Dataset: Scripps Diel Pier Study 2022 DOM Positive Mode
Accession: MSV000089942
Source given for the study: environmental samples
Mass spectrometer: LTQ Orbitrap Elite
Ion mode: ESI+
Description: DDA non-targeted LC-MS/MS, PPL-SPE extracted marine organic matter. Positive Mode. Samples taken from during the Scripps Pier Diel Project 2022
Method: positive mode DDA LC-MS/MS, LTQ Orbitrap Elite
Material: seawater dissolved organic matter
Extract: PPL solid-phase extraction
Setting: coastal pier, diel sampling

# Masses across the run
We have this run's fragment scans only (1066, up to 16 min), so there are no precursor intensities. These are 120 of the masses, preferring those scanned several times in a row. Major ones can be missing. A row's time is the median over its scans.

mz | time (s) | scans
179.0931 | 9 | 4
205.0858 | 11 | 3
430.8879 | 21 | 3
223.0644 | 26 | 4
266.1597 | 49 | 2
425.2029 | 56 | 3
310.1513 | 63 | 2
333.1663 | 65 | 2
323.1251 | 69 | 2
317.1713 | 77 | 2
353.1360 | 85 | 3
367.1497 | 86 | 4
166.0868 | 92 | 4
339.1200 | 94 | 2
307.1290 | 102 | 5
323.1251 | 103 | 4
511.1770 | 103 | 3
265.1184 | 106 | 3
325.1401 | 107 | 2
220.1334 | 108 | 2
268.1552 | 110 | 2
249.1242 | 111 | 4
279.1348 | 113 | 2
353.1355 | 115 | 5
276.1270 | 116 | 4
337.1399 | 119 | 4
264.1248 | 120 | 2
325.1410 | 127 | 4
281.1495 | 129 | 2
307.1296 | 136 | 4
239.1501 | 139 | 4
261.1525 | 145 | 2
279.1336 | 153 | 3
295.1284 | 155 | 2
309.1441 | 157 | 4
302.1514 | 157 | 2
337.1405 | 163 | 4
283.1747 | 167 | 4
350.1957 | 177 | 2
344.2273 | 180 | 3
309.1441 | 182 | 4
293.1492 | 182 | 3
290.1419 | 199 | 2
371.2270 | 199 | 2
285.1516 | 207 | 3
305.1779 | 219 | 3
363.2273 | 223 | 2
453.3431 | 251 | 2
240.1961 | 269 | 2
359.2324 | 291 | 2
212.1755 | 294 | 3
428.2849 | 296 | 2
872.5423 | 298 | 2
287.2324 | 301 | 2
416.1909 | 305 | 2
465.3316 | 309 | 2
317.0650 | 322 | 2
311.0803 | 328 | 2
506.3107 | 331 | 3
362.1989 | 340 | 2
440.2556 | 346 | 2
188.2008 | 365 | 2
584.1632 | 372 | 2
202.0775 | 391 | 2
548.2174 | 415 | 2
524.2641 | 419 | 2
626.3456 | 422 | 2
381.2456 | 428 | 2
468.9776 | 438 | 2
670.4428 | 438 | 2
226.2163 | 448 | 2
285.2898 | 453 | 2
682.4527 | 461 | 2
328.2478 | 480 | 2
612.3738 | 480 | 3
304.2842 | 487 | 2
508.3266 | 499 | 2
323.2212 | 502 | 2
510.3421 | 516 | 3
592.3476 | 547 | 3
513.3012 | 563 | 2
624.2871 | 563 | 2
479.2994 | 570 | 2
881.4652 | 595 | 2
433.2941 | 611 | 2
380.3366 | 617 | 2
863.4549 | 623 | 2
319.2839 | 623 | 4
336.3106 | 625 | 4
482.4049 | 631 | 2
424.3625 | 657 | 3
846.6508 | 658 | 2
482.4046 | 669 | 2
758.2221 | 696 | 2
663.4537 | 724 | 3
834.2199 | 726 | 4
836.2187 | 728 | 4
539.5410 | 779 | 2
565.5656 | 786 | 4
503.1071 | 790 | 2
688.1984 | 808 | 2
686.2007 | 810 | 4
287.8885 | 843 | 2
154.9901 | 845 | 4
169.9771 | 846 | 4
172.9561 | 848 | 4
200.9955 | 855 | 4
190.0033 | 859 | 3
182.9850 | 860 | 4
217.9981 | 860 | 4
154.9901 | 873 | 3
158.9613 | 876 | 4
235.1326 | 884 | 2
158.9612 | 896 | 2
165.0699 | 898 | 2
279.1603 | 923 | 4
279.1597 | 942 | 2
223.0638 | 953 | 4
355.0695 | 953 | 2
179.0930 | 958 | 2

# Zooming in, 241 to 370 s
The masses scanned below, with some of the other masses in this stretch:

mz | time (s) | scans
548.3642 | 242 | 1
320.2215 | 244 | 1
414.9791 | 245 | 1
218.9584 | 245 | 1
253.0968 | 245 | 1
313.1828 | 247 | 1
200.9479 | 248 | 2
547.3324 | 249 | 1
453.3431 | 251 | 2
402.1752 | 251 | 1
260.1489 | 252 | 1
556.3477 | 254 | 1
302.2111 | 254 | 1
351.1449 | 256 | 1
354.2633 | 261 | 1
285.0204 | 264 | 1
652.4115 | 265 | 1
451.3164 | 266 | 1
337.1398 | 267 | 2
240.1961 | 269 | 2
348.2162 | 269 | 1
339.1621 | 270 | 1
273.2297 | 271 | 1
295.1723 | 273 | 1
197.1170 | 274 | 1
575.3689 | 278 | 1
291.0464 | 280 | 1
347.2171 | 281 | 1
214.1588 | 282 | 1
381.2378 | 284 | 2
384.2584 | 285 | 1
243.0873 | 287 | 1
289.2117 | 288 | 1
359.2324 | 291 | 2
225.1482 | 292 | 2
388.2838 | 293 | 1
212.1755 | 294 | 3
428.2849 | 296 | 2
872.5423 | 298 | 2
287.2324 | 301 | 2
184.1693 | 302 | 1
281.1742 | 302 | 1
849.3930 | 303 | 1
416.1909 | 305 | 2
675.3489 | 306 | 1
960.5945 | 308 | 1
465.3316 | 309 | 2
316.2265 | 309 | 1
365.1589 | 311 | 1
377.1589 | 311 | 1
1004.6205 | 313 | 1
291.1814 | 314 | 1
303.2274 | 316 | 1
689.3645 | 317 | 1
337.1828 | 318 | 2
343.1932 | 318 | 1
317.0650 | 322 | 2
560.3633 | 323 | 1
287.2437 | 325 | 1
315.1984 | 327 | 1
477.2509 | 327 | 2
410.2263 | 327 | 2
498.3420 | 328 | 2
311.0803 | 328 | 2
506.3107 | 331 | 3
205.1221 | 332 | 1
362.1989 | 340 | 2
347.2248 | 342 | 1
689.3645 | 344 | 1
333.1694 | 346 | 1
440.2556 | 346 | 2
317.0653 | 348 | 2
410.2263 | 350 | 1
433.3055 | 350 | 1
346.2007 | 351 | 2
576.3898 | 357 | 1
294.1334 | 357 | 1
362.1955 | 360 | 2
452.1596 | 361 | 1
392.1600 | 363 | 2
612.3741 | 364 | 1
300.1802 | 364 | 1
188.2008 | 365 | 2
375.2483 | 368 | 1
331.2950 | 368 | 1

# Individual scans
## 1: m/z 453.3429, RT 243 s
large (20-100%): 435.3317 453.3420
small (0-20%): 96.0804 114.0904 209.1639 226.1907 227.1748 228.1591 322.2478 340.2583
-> Tentatively O=C1CCCCCNC(=O)CCCCCNC(=O)CCCCCNC(=O)CCCCCN1 (C24H44N4O4, [M+H]+). Confidence 0.64.
Chance of each structure for C24H44N4O4 [M+H]+: O=C1CCCCCNC(=O)CCCCCNC(=O)CCCCCNC(=O)CCCCCN1, p=0.64; none of these, p=0.36
Peak formulas, by exact mass: 453.3420 precursor; 435.3317 C24H43N4O3+ (H2O lost); 340.2583 C18H34N3O3+ (C6H11NO lost); 322.2478 C18H32N3O2+ (C6H13NO2 lost); 228.1591 C12H22NO3+; 209.1639 C12H21N2O+; 114.0904 C6H12NO+

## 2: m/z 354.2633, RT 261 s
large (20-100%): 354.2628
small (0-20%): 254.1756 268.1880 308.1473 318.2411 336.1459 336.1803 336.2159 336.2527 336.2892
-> Composition C20H36NO4+; not identified further.

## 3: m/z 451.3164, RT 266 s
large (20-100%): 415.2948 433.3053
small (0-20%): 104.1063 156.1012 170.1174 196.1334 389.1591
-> Composition C25H43N2O5+; not identified further. Confidence 0.98.
Peak formulas, by exact mass: 433.3053 C25H41N2O4+ (H2O lost); 415.2948 C25H39N2O3+ (2 H2O lost); 196.1334 C11H18NO2+; 170.1174 C9H16NO2+; 156.1012 C8H14NO2+

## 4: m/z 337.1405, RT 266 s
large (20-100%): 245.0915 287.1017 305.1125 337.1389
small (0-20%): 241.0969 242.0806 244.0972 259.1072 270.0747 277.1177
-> Composition C16H21N2O6+; not identified further. Confidence 0.94.
Peak formulas, by exact mass: 337.1389 precursor; 305.1125 C15H17N2O5+ (CH4O lost); 287.1017 C15H15N2O4+; 277.1177 C14H17N2O4+ (C2H4O2 lost); 270.0747 C15H12NO4+; 259.1072 C14H15N2O3+ (C2H6O3 lost); 245.0915 C13H13N2O3+ (C3H8O3 lost); 242.0806 C14H12NO3+; 241.0969 C14H13N2O2+

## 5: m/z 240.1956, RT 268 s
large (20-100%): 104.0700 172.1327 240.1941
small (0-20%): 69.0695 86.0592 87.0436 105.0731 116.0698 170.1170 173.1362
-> Likely formula C14H25NO2 ([M+H]+, ion C14H26NO2+). Confidence 0.85.
Chance of each structure for C14H25NO2 [M+H]+: CC(C)=CCN(CC=C(C)C)CCCC(=O)O (in silico), p=0.11; none of these, p=0.89
Peak formulas, by exact mass: 240.1941 precursor; 172.1327 C9H18NO2+ (C5H8 lost); 170.1170 C9H16NO2+ (C5H10 lost); 116.0698 C5H10NO2+ (C9H16 lost); 104.0700 C4H10NO2+ (C10H16 lost); 87.0436 C4H7O2+ (C10H19N lost); 86.0592 C4H8NO+ (C10H18O lost); 69.0695 C5H9+ (C9H17NO2 lost)

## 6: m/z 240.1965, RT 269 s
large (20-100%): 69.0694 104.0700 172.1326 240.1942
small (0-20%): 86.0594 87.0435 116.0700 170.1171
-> Likely formula C14H25NO2 ([M+H]+, ion C14H26NO2+). Confidence 0.85.
Chance of each structure for C14H25NO2 [M+H]+: CC(C)=CCN(CC=C(C)C)CCCC(=O)O (in silico), p=0.11; none of these, p=0.89
Peak formulas, by exact mass: 240.1942 precursor; 172.1326 C9H18NO2+ (C5H8 lost); 170.1171 C9H16NO2+ (C5H10 lost); 116.0700 C5H10NO2+ (C9H16 lost); 104.0700 C4H10NO2+ (C10H16 lost); 87.0435 C4H7O2+ (C10H19N lost); 86.0594 C4H8NO+ (C10H18O lost); 69.0694 C5H9+ (C9H17NO2 lost)

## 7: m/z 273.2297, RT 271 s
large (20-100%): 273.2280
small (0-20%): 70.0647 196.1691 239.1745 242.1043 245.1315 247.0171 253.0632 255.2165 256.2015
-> Composition C13H29N4O2+; not identified further.

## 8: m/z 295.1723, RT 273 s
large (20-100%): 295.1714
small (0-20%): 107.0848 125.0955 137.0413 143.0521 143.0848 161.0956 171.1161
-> Precursor ion composition C17H27O2S+; no structure assigned.
Peak formulas, by exact mass: 295.1714 precursor; 171.1161 C13H15+; 161.0956 C11H13O+ (C6H14OS lost); 143.0848 C11H11+; 143.0521 C7H11OS+ (C10H16O lost); 137.0413 C8H9S+ (C9H18O2 lost); 125.0955 C8H13O+ (C9H14OS lost); 107.0848 C8H11+ (C9H16O2S lost)

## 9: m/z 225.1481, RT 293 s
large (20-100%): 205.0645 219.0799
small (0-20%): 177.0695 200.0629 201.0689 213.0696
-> Best ion formula, uncertain: C13H21O3+. This spectrum alone may not be enough to confirm it.

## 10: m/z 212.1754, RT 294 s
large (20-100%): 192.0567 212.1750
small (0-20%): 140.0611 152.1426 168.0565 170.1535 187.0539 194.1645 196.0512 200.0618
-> Best ion formula, uncertain: C11H22N3O+. This spectrum alone may not be enough to confirm it.

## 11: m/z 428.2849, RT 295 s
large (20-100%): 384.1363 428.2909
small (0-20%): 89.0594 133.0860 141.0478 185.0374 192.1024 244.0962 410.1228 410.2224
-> By mass alone: 133.0860 C6H13O3+, 89.0594 C4H9O2+. No formula scored well. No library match.

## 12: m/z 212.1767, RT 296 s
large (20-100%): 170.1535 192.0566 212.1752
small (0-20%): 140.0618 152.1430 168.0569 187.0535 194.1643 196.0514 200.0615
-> Best ion formula, uncertain: C11H22N3O+. Confidence 0.63.
Peak formulas, by exact mass: 212.1752 precursor; 194.1643 C11H20N3+ (H2O lost); 170.1535 C10H20NO+ (CH2N2 lost); 152.1430 C10H18N+ (CH4N2O lost)

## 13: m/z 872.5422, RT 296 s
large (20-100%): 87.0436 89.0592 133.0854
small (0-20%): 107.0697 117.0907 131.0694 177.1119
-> Likely OCCOCCOCCOCCOCCOCCOCCOCCOCCOCCOCCOCCOCCOCCOCCOCCOCCOCCOCCO (C38H78O20, [M+NH4]+). Confidence 0.73.
Chance of each structure for C38H78O20 [M+NH4]+: OCCOCCOCCOCCOCCOCCOCCOCCOCCOCCOCCOCCOCCOCCOCCOCCOCCOCCOCCO, p=0.73; none of these, p=0.27
Peak formulas, by exact mass: 177.1119 C8H17O4+; 133.0854 C6H13O3+; 131.0694 C6H11O3+; 107.0697 C4H11O3+; 89.0592 C4H9O2+; 87.0436 C4H7O2+

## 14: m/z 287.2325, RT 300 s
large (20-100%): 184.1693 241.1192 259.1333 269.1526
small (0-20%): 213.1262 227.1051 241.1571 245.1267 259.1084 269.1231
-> No formula scored well. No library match.

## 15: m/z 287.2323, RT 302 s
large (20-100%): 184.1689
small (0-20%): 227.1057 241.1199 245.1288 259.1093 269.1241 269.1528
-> Best ion formula, uncertain: C15H31N2O3+. Confidence 0.67. Likely class: Carboxylic acids and derivatives.
Chance of each structure for C15H30N2O3 [M+H]+: carboxymethyl-dimethyl-[3-(octanoylamino)propyl]azanium, CCCCCCCC(=O)NCCC[N+](C)(C)CC(=O)[O-], p=0.49; none of these, p=0.51
Peak formulas, by exact mass: 184.1689 C11H22NO+ (C4H9NO2 lost)

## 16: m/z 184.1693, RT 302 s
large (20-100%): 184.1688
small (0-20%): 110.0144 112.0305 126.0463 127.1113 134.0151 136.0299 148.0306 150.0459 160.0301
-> Best ion formula, uncertain: C11H22NO+. This spectrum alone may not be enough to confirm it.

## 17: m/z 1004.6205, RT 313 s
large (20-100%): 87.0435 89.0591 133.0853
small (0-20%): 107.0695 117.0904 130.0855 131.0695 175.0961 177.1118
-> Likely OCCOCCOCCOCCOCCOCCOCCOCCOCCOCCOCCOCCOCCOCCOCCOCCOCCOCCOCCOCCOCCOCCO (C44H90O23, [M+NH4]+). Confidence 0.75. Likely class: Organooxygen compounds.
Chance of each structure for C44H90O23 [M+NH4]+: OCCOCCOCCOCCOCCOCCOCCOCCOCCOCCOCCOCCOCCOCCOCCOCCOCCOCCOCCOCCOCCOCCO, p=0.75; none of these, p=0.25
Peak formulas, by exact mass: 177.1118 C8H17O4+; 175.0961 C8H15O4+; 133.0853 C6H13O3+; 131.0695 C6H11O3+; 107.0695 C4H11O3+; 89.0591 C4H9O2+; 87.0435 C4H7O2+

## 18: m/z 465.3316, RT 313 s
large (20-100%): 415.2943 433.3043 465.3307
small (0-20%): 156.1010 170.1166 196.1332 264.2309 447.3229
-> Composition C26H45N2O5+; not identified further. Confidence 0.97.
Peak formulas, by exact mass: 465.3307 precursor; 433.3043 C25H41N2O4+ (CH4O lost); 415.2943 C25H39N2O3+; 264.2309 C17H30NO+; 196.1332 C11H18NO2+; 170.1166 C9H16NO2+; 156.1010 C8H14NO2+

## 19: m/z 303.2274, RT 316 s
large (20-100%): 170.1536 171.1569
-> Likely formula C15H30N2O4 ([M+H]+, ion C15H31N2O4+). Confidence 0.86.
Chance of each structure for C15H30N2O4 [M+H]+: CCCCCCCC(=O)NCCN(CCO)CCC(=O)O, p=0.48; none of these, p=0.52
Peak formulas, by exact mass: 170.1536 C10H20NO+ (C5H11NO3 lost)

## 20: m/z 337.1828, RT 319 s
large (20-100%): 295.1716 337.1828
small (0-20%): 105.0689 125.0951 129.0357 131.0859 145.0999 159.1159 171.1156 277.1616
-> Best ion formula, uncertain: C19H29O3S+. Confidence 0.82.
Peak formulas, by exact mass: 337.1828 precursor; 295.1716 C17H27O2S+ (C2H2O lost); 277.1616 C17H25OS+ (C2H4O2 lost); 171.1156 C13H15+ (C6H14O3S lost); 159.1159 C12H15+ (C7H14O3S lost); 145.0999 C11H13+ (C8H16O3S lost); 129.0357 C6H9OS+; 125.0951 C8H13O+; 105.0689 C8H9+

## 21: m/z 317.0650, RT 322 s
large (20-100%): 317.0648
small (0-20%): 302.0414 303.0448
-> Composition C16H13O7+; not identified further. Confidence 1.00.
Peak formulas, by exact mass: 317.0648 precursor; 302.0414 C15H10O7+•

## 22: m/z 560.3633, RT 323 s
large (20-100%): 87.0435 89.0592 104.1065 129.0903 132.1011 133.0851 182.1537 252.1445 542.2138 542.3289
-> Best ion formula, uncertain: C25H54NO12+. Confidence 0.79.
Chance of each structure for C25H50O12 [M+NH4]+: C=CCOCCOCCOCCOCCOCCOCCOCCOCCOCCOCCOCCO, p=0.11; CC(C)(C)OC(=O)CCOCCOCCOCCOCCOCCOCCOCCOCCOCCO, p=0.04; OCCOCCOCCOCCOCCOCCOCCOCCOCCOCCOC1CCCCO1, p=0.04; none of these, p=0.81
Peak formulas, by exact mass: 182.1537 C11H20NO+; 133.0851 C6H13O3+; 132.1011 C6H14NO2+; 129.0903 C7H13O2+; 104.1065 C5H14NO+; 89.0592 C4H9O2+; 87.0435 C4H7O2+

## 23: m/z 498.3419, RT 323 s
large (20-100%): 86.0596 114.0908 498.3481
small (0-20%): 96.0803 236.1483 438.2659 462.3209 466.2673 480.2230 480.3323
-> Losses from the precursor: 2 H2O to 462.3209. Tentative formulas, best first: C27H48NO7+ 0.95. The first would be C27H47NO7 as [M+H]+. Assuming C27H48NO7+: peaks explained: 462.3209 C27H44NO5+, 236.1483 C10H22NO5+, 114.0908 C6H12NO+, 96.0803 C6H10N+, 86.0596 C4H8NO+. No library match.

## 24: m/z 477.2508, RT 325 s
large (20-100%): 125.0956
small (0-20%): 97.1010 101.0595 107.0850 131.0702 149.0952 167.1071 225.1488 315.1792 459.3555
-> By mass alone: 131.0702 C6H11O3+, 125.0956 C8H13O+, 107.0850 C8H11+, 101.0595 C5H9O2+, 97.1010 C7H13+. No formula scored well. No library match.

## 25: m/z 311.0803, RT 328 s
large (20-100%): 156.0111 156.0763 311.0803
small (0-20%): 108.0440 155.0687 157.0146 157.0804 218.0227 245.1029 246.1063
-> Putatively Sulfadimethoxine (C12H14N4O4S, [M+H]+): COc1cc(NS(=O)(=O)c2ccc(N)cc2)nc(OC)n1.
Peak formulas, by exact mass: 311.0803 precursor; 245.1029 C12H13N4O2+ (H2O2S lost); 218.0227 C6H8N3O4S+ (C6H7N lost); 156.0763 C6H10N3O2+ (C6H5NO2S lost); 156.0111 C6H6NO2S+ (C6H9N3O2 lost); 108.0440 C6H6NO+

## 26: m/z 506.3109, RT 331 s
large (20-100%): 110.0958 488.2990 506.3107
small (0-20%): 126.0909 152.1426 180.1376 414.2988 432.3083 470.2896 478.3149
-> Best ion formula, uncertain: C28H44NO7+. Confidence 0.61.
Peak formulas, by exact mass: 506.3107 precursor; 488.2990 C28H42NO6+ (H2O lost); 478.3149 C27H44NO6+ (CO lost); 470.2896 C28H40NO5+ (2 H2O lost); 432.3083 C26H42NO4+ (C2H2O3 lost); 414.2988 C26H40NO3+ (C2H4O4 lost); 126.0909 C7H12NO+; 110.0958 C7H12N+

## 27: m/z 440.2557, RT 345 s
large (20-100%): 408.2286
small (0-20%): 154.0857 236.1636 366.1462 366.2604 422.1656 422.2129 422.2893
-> Losses from the precursor: CH4O to 408.2286. Tentative formulas, best first: C23H39NO5P+ 0.50. The first would be C23H38NO5P as [M+H]+. Assuming C23H39NO5P+: fragments: 408.2286 C22H35NO4P+, 236.1636 C14H22NO2+. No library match.

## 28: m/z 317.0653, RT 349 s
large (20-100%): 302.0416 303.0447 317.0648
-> Composition C16H13O7+; not identified further.

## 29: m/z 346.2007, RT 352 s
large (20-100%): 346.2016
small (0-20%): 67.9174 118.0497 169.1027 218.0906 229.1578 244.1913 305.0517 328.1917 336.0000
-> Best ion formula, uncertain: C20H28NO4+. Confidence 0.87.
Peak formulas, by exact mass: 346.2016 precursor; 229.1578 C16H21O+ (C4H7NO3 lost); 118.0497 C4H8NO3+

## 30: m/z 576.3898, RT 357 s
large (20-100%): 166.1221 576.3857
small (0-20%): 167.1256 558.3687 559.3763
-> Best ion formula, uncertain: C33H54NO7+. This scan alone may not settle the call. Confidence 0.63.
Peak formulas, by exact mass: 576.3857 precursor; 166.1221 C10H16NO+

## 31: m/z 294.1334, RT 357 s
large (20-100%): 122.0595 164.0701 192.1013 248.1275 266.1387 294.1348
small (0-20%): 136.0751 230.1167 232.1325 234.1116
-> Likely formula C15H19NO5 ([M+H]+, ion C15H20NO5+). Confidence 0.84.
Peak formulas, by exact mass: 294.1348 precursor; 266.1387 C14H20NO4+ (CO lost); 248.1275 C14H18NO3+ (CH2O2 lost); 234.1116 C13H16NO3+ (C2H4O2 lost); 232.1325 C14H18NO2+ (CH2O3 lost); 230.1167 C14H16NO2+ (CH2O2 + H2O lost); 192.1013 C11H14NO2+ (C4H6O3 lost); 164.0701 C9H10NO2+ (C6H10O3 lost); 136.0751 C8H10NO+ (C7H10O4 lost); 122.0595 C7H8NO+ (C8H12O4 lost)

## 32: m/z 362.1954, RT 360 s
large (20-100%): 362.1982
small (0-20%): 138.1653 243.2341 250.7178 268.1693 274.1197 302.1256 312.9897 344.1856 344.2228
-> Best ion formula, uncertain: C20H28NO5+.

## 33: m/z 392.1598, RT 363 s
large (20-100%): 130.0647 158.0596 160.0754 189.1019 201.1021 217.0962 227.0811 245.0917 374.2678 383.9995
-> Likely formula C22H21N3O4 ([M+H]+, ion C22H22N3O4+). Confidence 0.94.
Chance of each structure for C22H21N3O4 [M+H]+: N#CCCOc1ccc(C2OC(c3c[nH]c4ccccc34)C(=O)NC2CO)cc1, p=0.22; N#CCCOc1ccc(C(O)C2COC(c3c[nH]c4ccccc34)C(=O)N2)cc1, p=0.13; none of these, p=0.65
Peak formulas, by exact mass: 245.0917 C13H13N2O3+ (C9H9NO lost); 227.0811 C13H11N2O2+ (C9H11NO2 lost); 217.0962 C12H13N2O2+ (C10H9NO2 lost); 201.1021 C12H13N2O+ (C10H9NO3 lost); 189.1019 C11H13N2O+; 160.0754 C10H10NO+; 158.0596 C10H8NO+; 130.0647 C9H8N+

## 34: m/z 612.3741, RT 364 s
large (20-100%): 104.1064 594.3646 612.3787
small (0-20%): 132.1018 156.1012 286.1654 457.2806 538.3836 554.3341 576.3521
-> Losses from the precursor: 2 H2O to 576.3521. By mass alone: 156.1012 C8H14NO2+, 132.1018 C6H14NO2+, 104.1064 C5H14NO+. No formula scored well. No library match.

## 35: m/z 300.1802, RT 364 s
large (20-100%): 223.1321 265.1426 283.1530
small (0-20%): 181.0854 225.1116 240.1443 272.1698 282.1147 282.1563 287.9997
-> Likely formula C15H22O5 ([M+NH4]+, ion C15H26NO5+). Confidence 0.76.
Peak formulas, by exact mass: 283.1530 C15H23O5+ (NH3 lost); 265.1426 C15H21O4+ (H2O + NH3 lost); 225.1116 C12H17O4+ (C3H9NO lost); 223.1321 C13H19O3+ (C2H7NO2 lost); 181.0854 C10H13O3+ (C5H13NO2 lost)

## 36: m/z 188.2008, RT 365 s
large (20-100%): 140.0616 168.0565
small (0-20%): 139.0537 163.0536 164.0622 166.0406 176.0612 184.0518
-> Composition C11H26NO+; not identified further. This scan alone may not settle the call.

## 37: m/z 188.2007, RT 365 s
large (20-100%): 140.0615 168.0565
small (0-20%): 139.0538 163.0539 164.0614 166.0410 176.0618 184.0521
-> Composition C11H26NO+; not identified further. This scan alone may not settle the call.

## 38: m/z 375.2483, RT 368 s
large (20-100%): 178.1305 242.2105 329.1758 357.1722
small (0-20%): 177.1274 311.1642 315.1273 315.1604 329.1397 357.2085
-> No formula scored well. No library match.

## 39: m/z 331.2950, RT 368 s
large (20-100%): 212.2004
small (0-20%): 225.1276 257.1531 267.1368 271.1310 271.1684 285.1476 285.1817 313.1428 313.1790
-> Best ion formula, uncertain: C18H39N2O3+. Confidence 0.59.
Peak formulas, by exact mass: 212.2004 C13H26NO+ (C5H13NO2 lost)

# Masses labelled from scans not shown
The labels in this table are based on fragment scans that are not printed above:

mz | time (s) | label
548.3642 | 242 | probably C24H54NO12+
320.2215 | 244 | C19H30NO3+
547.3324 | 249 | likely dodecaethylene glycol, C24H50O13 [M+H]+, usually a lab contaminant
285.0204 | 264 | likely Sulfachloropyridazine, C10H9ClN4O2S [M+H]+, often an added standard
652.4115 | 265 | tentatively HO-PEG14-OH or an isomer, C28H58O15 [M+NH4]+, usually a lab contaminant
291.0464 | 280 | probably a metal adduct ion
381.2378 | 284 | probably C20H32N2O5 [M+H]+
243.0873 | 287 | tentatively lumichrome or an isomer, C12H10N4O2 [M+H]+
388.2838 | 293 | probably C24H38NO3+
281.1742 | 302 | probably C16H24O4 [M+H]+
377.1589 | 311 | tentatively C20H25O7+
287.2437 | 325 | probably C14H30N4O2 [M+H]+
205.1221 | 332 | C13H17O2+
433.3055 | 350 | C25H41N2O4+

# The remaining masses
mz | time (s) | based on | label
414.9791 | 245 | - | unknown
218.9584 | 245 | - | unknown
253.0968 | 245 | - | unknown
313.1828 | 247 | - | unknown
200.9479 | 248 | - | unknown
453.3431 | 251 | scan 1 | tentatively O=C1CCCCCNC(=O)CCCCCNC(=O)CCCCCNC(=O)CCCCCN1, C24H44N4O4 [M+H]+, usually a lab contaminant
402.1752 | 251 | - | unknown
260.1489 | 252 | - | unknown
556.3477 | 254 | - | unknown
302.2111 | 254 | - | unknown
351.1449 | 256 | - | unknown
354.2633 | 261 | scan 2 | probably C20H36NO4+
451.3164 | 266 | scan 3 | C25H43N2O5+
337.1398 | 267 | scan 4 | C16H21N2O6+
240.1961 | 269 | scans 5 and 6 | probably C14H25NO2 [M+H]+
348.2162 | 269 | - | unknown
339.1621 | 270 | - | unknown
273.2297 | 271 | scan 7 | probably C13H29N4O2+
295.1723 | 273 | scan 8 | C17H27O2S+
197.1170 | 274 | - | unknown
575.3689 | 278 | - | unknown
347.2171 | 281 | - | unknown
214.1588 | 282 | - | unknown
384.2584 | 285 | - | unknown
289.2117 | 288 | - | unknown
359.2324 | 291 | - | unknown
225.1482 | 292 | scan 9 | tentatively C13H21O3+
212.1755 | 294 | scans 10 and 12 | tentatively C11H22N3O+
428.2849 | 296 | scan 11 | unknown
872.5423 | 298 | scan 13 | likely OCCOCCOCCOCCOCCOCCOCCOCCOCCOCCOCCOCCOCCOCCOCCOCCOCCOCCOCCO, C38H78O20 [M+NH4]+, usually a lab contaminant
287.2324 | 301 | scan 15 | tentatively C15H31N2O3+
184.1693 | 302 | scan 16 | tentatively C11H22NO+
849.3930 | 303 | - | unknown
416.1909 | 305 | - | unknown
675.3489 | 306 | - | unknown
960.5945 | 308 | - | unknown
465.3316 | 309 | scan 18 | C26H45N2O5+
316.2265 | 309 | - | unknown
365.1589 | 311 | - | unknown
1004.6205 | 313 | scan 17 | likely OCCOCCOCCOCCOCCOCCOCCOCCOCCOCCOCCOCCOCCOCCOCCOCCOCCOCCOCCOCCOCCOCCO, C44H90O23 [M+NH4]+, usually a lab contaminant
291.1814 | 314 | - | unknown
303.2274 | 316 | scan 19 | probably C15H30N2O4 [M+H]+
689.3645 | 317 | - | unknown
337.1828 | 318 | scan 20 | tentatively C19H29O3S+
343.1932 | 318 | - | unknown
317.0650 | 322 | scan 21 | C16H13O7+
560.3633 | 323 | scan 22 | tentatively C25H54NO12+
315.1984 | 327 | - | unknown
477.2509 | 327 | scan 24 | unknown
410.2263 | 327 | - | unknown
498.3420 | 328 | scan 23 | unknown
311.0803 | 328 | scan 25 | putatively Sulfadimethoxine, C12H14N4O4S [M+H]+, often an added standard
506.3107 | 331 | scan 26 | tentatively C28H44NO7+
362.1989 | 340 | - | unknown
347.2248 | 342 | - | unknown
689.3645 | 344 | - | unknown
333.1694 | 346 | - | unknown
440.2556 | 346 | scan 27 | unknown
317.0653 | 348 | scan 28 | probably C16H13O7+
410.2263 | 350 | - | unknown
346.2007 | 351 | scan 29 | tentatively C20H28NO4+
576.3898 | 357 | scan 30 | tentatively C33H54NO7+
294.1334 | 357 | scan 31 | probably C15H19NO5 [M+H]+
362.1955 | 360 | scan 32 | tentatively C20H28NO5+
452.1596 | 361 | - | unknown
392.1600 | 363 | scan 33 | probably C22H21N3O4 [M+H]+
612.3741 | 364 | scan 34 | unknown
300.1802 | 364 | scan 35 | probably C15H22O5 [M+NH4]+
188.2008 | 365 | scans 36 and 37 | probably C11H26NO+
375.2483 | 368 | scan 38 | unknown
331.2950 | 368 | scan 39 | tentatively C18H39N2O3+